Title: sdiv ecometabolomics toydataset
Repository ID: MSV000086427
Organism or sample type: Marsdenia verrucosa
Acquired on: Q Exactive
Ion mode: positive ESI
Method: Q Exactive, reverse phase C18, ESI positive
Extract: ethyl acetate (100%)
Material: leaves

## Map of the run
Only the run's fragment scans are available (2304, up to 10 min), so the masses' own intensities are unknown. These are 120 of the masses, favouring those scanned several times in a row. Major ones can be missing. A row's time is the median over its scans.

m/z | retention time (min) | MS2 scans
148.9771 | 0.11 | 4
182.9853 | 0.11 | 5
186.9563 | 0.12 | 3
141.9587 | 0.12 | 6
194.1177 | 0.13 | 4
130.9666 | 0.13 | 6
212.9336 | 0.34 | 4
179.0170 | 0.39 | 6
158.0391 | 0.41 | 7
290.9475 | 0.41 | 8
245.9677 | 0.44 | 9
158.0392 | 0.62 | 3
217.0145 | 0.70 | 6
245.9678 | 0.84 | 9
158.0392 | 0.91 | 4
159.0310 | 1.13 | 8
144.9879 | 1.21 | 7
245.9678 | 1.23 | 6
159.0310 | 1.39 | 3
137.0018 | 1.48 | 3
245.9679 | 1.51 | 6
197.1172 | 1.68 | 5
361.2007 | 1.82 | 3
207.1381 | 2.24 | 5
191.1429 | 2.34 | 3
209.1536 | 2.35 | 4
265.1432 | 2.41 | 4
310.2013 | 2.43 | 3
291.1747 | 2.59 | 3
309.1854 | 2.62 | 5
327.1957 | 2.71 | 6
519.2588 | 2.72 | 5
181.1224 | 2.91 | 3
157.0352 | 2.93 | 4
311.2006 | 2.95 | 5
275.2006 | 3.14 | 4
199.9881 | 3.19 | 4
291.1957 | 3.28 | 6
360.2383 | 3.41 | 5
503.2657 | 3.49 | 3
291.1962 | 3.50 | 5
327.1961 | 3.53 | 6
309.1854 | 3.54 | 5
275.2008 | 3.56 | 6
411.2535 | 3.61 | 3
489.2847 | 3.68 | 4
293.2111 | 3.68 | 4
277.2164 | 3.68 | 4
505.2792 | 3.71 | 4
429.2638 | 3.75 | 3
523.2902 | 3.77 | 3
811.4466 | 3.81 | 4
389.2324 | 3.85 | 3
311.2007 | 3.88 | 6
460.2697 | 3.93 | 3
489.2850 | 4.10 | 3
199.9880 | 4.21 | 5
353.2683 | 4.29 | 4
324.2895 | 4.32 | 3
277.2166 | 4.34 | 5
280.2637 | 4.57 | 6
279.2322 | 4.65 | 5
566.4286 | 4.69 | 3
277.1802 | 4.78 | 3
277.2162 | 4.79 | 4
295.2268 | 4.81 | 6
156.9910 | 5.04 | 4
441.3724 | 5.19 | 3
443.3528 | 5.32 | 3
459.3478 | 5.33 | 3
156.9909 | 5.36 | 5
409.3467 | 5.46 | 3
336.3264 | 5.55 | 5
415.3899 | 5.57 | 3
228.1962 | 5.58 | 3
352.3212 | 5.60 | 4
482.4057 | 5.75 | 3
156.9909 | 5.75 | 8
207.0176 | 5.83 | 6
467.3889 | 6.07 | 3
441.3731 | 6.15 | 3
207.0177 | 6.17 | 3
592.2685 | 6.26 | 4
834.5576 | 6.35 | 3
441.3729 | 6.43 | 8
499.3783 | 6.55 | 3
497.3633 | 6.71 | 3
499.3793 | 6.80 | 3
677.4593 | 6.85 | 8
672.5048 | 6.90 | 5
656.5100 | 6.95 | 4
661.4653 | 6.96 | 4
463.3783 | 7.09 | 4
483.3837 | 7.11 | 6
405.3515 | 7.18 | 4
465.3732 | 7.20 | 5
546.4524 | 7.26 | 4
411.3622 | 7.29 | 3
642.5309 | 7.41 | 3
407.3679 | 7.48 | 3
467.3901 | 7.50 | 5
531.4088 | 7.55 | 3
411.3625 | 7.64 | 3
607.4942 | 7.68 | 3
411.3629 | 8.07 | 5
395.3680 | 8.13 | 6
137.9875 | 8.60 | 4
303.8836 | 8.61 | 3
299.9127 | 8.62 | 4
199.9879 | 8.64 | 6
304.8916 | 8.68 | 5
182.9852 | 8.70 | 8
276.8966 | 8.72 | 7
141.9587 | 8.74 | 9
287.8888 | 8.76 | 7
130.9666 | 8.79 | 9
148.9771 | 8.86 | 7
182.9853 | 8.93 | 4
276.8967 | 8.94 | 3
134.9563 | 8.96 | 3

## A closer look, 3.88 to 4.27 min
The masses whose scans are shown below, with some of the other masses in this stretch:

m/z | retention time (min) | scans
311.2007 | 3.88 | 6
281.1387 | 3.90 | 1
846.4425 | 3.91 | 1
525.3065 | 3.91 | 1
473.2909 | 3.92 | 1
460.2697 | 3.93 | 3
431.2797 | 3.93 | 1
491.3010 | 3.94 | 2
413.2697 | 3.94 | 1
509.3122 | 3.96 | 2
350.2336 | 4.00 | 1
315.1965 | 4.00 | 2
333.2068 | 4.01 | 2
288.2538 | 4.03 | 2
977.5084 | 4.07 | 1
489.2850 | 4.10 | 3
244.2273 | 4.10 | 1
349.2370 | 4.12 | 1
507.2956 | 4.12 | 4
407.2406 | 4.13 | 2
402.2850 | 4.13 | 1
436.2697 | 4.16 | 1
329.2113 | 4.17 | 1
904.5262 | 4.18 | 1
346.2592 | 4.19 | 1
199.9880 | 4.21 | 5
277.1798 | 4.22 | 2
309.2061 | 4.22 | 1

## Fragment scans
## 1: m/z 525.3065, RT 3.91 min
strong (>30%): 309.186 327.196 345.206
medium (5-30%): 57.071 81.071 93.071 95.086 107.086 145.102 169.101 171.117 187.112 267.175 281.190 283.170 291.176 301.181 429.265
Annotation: Ion formula probably C28H45O9+. Much of the strong signal is not assigned to this ion.

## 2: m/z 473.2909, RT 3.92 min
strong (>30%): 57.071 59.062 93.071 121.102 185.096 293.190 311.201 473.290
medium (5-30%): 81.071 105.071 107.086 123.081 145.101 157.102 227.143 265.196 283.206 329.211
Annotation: Ion formula probably C28H41O6+. Confidence 0.56.
Possible structures for C28H40O6 [M+H]+ (probability): Dihydrowithaferin A, CC1=C(CO)C(=O)OC(C(C)C2CCC3C4CC5OC56C(O)CCC(=O)C6(C)C4CCC23C)C1: 0.10 | not listed: 0.90

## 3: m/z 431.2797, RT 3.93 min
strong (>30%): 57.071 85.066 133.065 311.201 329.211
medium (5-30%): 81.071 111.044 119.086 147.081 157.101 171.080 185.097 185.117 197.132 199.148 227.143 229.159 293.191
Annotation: Ion formula probably C26H39O5+. Confidence 0.57.

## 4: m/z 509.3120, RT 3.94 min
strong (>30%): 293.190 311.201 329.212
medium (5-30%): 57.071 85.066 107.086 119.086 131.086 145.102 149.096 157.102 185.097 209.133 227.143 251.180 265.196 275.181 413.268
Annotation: C28H45O8+; most likely C28H44O8 as [M+H]+. No structure assigned. Confidence 0.98. Likely class: Steroids and steroid derivatives.

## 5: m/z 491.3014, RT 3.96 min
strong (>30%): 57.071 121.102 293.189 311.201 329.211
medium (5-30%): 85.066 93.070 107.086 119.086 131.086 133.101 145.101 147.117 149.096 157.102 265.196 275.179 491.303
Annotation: Appears at about the same time as scan 4, and the two masses fit one molecule, C28H44O8, as [M+H]+ there and [M+H-H2O]+ here. That would make the ion C28H43O7+.

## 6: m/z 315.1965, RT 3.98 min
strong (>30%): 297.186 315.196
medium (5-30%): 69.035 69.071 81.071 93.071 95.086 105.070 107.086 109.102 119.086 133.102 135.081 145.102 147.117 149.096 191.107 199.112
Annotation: Level 3: related to the [M+H-H2O]+ ion of 7-hydroxy-10-(hydroxymethyl)-4,8,11,15-tetramethylbicyclo[11.2.0]pentadeca-4,8,14-trien-6-one, CC1=CC(=O)C(O)C(C)=CC(CO)C(C)CC2C=C(C)C2CC1, with +O -H2 (+13.9793 Da). Ion formula C20H27O3+. Treat the relationship as a lead only.

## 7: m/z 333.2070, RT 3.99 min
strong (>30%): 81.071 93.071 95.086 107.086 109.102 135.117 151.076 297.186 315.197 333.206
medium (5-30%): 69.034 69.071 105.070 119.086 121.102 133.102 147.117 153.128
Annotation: The ion is C20H29O4+. Confidence 1.00.

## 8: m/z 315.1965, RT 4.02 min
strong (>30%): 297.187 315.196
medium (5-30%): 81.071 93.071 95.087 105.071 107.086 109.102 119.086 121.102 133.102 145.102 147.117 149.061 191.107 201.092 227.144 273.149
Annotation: Level 3: related to the [M+H-H2O]+ ion of 7-hydroxy-10-(hydroxymethyl)-4,8,11,15-tetramethylbicyclo[11.2.0]pentadeca-4,8,14-trien-6-one, CC1=CC(=O)C(O)C(C)=CC(CO)C(C)CC2C=C(C)C2CC1, with +O -H2 (+13.9793 Da). That gives C20H27O3+. Treat the relationship as a lead only.

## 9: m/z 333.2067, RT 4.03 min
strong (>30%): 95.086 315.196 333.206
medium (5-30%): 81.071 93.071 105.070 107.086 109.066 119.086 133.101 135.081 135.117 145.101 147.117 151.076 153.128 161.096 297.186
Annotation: The ion is C20H29O4+. Confidence 1.00.

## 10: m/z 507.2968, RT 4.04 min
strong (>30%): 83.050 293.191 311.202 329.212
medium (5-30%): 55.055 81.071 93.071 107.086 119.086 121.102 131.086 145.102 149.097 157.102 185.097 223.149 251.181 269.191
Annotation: C28H43O8+; most likely C28H42O8 as [M+H]+. No structure assigned. Confidence 0.96.

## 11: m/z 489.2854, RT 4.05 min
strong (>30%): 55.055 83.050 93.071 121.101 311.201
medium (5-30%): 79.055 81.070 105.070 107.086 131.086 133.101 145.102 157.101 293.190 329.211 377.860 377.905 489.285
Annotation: The ion is C28H41O7+. Confidence 0.99.

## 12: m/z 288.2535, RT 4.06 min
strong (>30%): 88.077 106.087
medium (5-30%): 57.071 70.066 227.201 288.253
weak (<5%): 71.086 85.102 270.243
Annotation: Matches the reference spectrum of Lauryl diethanolamide. Formula C16H33NO3, ion [M+H]+, structure CCCCCCCCCCCC(=O)N(CCO)CCO. Chain isomers are possible.

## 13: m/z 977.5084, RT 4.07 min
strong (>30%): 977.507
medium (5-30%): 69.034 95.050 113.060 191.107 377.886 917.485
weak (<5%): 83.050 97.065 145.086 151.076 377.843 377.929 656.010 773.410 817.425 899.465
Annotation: Ion formula probably C49H78NaO18+. Confidence 0.70.
Possible structures for C49H78O18 [M+Na]+ (probability): CC=C(C)C(=O)OC(C)C1(O)CCC2(O)C3(O)CC=C4CC(OC5CC(OC)C(OC6CC(OC)C(OC7OC(C)C(O)C(OC)C7O)C(C)O6)C(C)O5)CCC4(C)C3CC(OC(C)=O)C12C: 0.29 | COC1CC(OC2C(O)CC(OC3C(O)CC(OC4C(C)OC(OC5CCC6(C)C(=CCC7(O)C6CC(OC(C)=O)C6(C)C(C(C)=O)CCC76O)C5)CC4OC)OC3C)OC2C)OC(C)C1O: 0.12 | COC1CC(OC2C(O)CC(OC3C(O)CC(OC4C(C)OC(OC5CCC6(C)C(=CCC7C6CC(OC(C)=O)C6(C)C(O)(C(C)=O)CCC76O)C5)CC4OC)OC3C)OC2C)OC(C)C1O: 0.10 | not listed: 0.49

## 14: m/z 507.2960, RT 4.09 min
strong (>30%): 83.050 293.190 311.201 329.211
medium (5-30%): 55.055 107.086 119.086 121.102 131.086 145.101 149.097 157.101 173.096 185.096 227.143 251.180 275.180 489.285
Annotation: C28H43O8+; most likely C28H42O8 as [M+H]+. No structure assigned. Confidence 0.96. Likely class: Steroids and steroid derivatives.

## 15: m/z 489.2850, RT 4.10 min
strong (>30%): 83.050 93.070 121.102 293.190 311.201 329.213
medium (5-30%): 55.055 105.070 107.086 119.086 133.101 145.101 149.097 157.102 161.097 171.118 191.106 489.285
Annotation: The ion is C28H41O7+. Confidence 0.99.

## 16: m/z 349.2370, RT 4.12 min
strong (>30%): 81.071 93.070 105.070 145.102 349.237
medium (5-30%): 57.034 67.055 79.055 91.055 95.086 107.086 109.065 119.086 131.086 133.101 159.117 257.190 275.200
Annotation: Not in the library, but it fragments like MG 18:3 offset by -4.0313 = -H4. Ion C21H33O4+, neutral C21H32O4. Suggests four fewer hydrogens (two more double bonds or rings). The scaffold is a hypothesis.

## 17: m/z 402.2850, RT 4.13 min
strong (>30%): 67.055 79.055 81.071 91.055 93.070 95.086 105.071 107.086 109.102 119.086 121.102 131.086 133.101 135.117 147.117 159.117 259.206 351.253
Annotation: C21H40NO6+; most likely C21H36O6 as [M+NH4]+. No structure assigned. Confidence 0.98.

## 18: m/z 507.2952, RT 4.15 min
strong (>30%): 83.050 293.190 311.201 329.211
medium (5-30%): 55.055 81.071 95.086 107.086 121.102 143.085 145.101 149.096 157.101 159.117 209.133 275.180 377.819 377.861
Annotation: C28H43O8+; most likely C28H42O8 as [M+H]+. No structure assigned. Confidence 0.95.

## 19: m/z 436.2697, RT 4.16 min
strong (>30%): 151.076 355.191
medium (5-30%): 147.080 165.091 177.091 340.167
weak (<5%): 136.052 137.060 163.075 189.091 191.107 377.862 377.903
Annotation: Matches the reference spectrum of 4-[(2R,3R)-3-[(3,4-dimethoxyphenyl)methyl]-4-methoxy-2-(methoxymethyl)butyl]-1,2-dimethoxybenzene. Formula C24H34O6, ion [M+NH4]+, structure COCC(Cc1ccc(OC)c(OC)c1)C(COC)Cc1ccc(OC)c(OC)c1.

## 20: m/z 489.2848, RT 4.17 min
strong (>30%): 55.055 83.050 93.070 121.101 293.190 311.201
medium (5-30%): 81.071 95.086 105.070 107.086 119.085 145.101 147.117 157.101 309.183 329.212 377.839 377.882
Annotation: The ion is C28H41O7+. Confidence 0.99.

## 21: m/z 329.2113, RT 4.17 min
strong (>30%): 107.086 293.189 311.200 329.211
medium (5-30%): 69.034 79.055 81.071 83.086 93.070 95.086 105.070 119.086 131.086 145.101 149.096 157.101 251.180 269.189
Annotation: The ion is C21H29O3+. Confidence 1.00.

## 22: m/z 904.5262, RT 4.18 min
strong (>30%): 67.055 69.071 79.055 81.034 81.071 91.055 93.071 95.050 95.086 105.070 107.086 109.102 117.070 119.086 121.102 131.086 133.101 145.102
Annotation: Fragments with one fitting formula: 93.071 C7H9+, 91.055 C7H7+, 81.071 C6H9+, 79.055 C6H7+, 67.055 C5H7+. Often a marker: 91.055 (benzyl or tropylium); isomers are possible. Formula: undetermined. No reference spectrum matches.

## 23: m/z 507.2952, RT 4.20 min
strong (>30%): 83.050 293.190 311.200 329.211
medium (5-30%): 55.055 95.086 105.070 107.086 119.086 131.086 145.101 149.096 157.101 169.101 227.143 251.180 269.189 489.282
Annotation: C28H43O8+; most likely C28H42O8 as [M+H]+. No structure assigned. Confidence 0.96.

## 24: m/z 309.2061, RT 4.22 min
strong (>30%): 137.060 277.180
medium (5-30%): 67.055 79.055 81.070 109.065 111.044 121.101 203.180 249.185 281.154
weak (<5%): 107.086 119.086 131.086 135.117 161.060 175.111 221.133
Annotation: Losses from the precursor: CH4O to 277.180. C18H29O4+; most likely C18H28O4 as [M+H]+. No structure assigned. Confidence 0.86.

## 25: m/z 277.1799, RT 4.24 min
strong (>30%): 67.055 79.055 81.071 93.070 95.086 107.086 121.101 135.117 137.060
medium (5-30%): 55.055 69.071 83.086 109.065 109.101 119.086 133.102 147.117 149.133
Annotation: The ion is C17H25O3+. Confidence 1.00.

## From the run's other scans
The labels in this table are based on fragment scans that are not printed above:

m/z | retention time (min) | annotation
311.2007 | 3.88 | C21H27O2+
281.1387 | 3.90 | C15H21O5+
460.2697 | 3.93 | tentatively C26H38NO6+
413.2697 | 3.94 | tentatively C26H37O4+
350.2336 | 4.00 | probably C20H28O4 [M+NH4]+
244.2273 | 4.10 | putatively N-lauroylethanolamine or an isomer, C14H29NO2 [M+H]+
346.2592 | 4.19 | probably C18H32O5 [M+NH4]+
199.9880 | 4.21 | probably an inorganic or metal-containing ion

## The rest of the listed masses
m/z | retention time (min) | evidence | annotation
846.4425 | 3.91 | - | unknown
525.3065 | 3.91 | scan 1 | tentatively C28H45O9+ (the spectrum may be mixed)
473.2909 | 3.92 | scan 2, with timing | probably [M+H-2H2O]+ of the molecule that gives 509.3122 (C28H44O8)
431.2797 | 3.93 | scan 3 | tentatively C26H39O5+
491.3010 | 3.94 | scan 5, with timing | probably [M+H-H2O]+ of the molecule that gives 509.3122 (C28H44O8)
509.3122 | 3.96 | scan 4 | probably C28H44O8 [M+H]+
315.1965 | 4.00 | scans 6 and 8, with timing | probably [M+H-H2O]+ of the molecule that gives 350.2336 (C20H28O4)
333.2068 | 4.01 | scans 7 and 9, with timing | probably [M+H]+ of the molecule that gives 350.2336 (C20H28O4)
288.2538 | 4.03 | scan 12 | putatively Lauryl diethanolamide or an isomer, C16H33NO3 [M+H]+, usually a lab contaminant
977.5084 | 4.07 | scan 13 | tentatively C49H78NaO18+
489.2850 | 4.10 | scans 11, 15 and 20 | C28H41O7+
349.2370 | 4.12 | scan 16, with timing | probably [M+H-2H2O]+ of the molecule that gives 402.2850 (C21H36O6)
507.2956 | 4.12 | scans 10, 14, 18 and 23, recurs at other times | probably C28H42O8 [M+H]+ (perhaps background, or a peak's tail)
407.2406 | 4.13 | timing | probably [M+Na]+ of the molecule that gives 402.2850 (C21H36O6)
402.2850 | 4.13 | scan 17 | probably C21H36O6 [M+NH4]+
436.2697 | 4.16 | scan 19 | putatively 4-[(2R,3R)-3-[(3,4-dimethoxyphenyl)methyl]-4-methoxy-2-(methoxymethyl)butyl]-1,2-dimethoxybenzene, C24H34O6 [M+NH4]+
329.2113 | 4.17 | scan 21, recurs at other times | C21H29O3+ (perhaps background, or a peak's tail)
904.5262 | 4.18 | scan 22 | unknown
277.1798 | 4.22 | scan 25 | C17H25O3+
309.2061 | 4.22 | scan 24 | probably C18H28O4 [M+H]+

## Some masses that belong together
- At 3.96 min, 3 masses probably come from one molecule, C28H44O8: 509.3122 [M+H]+, 491.3010 [M+H-H2O]+ and 473.2909 [M+H-2H2O]+.
- At 4.00 min, 3 masses probably come from one molecule, C20H28O4: 350.2336 [M+NH4]+, 333.2068 [M+H]+ and 315.1965 [M+H-H2O]+.
- At 4.13 min, 3 masses probably come from one molecule, C21H36O6: 402.2850 [M+NH4]+, 407.2406 [M+Na]+ and 349.2370 [M+H-2H2O]+.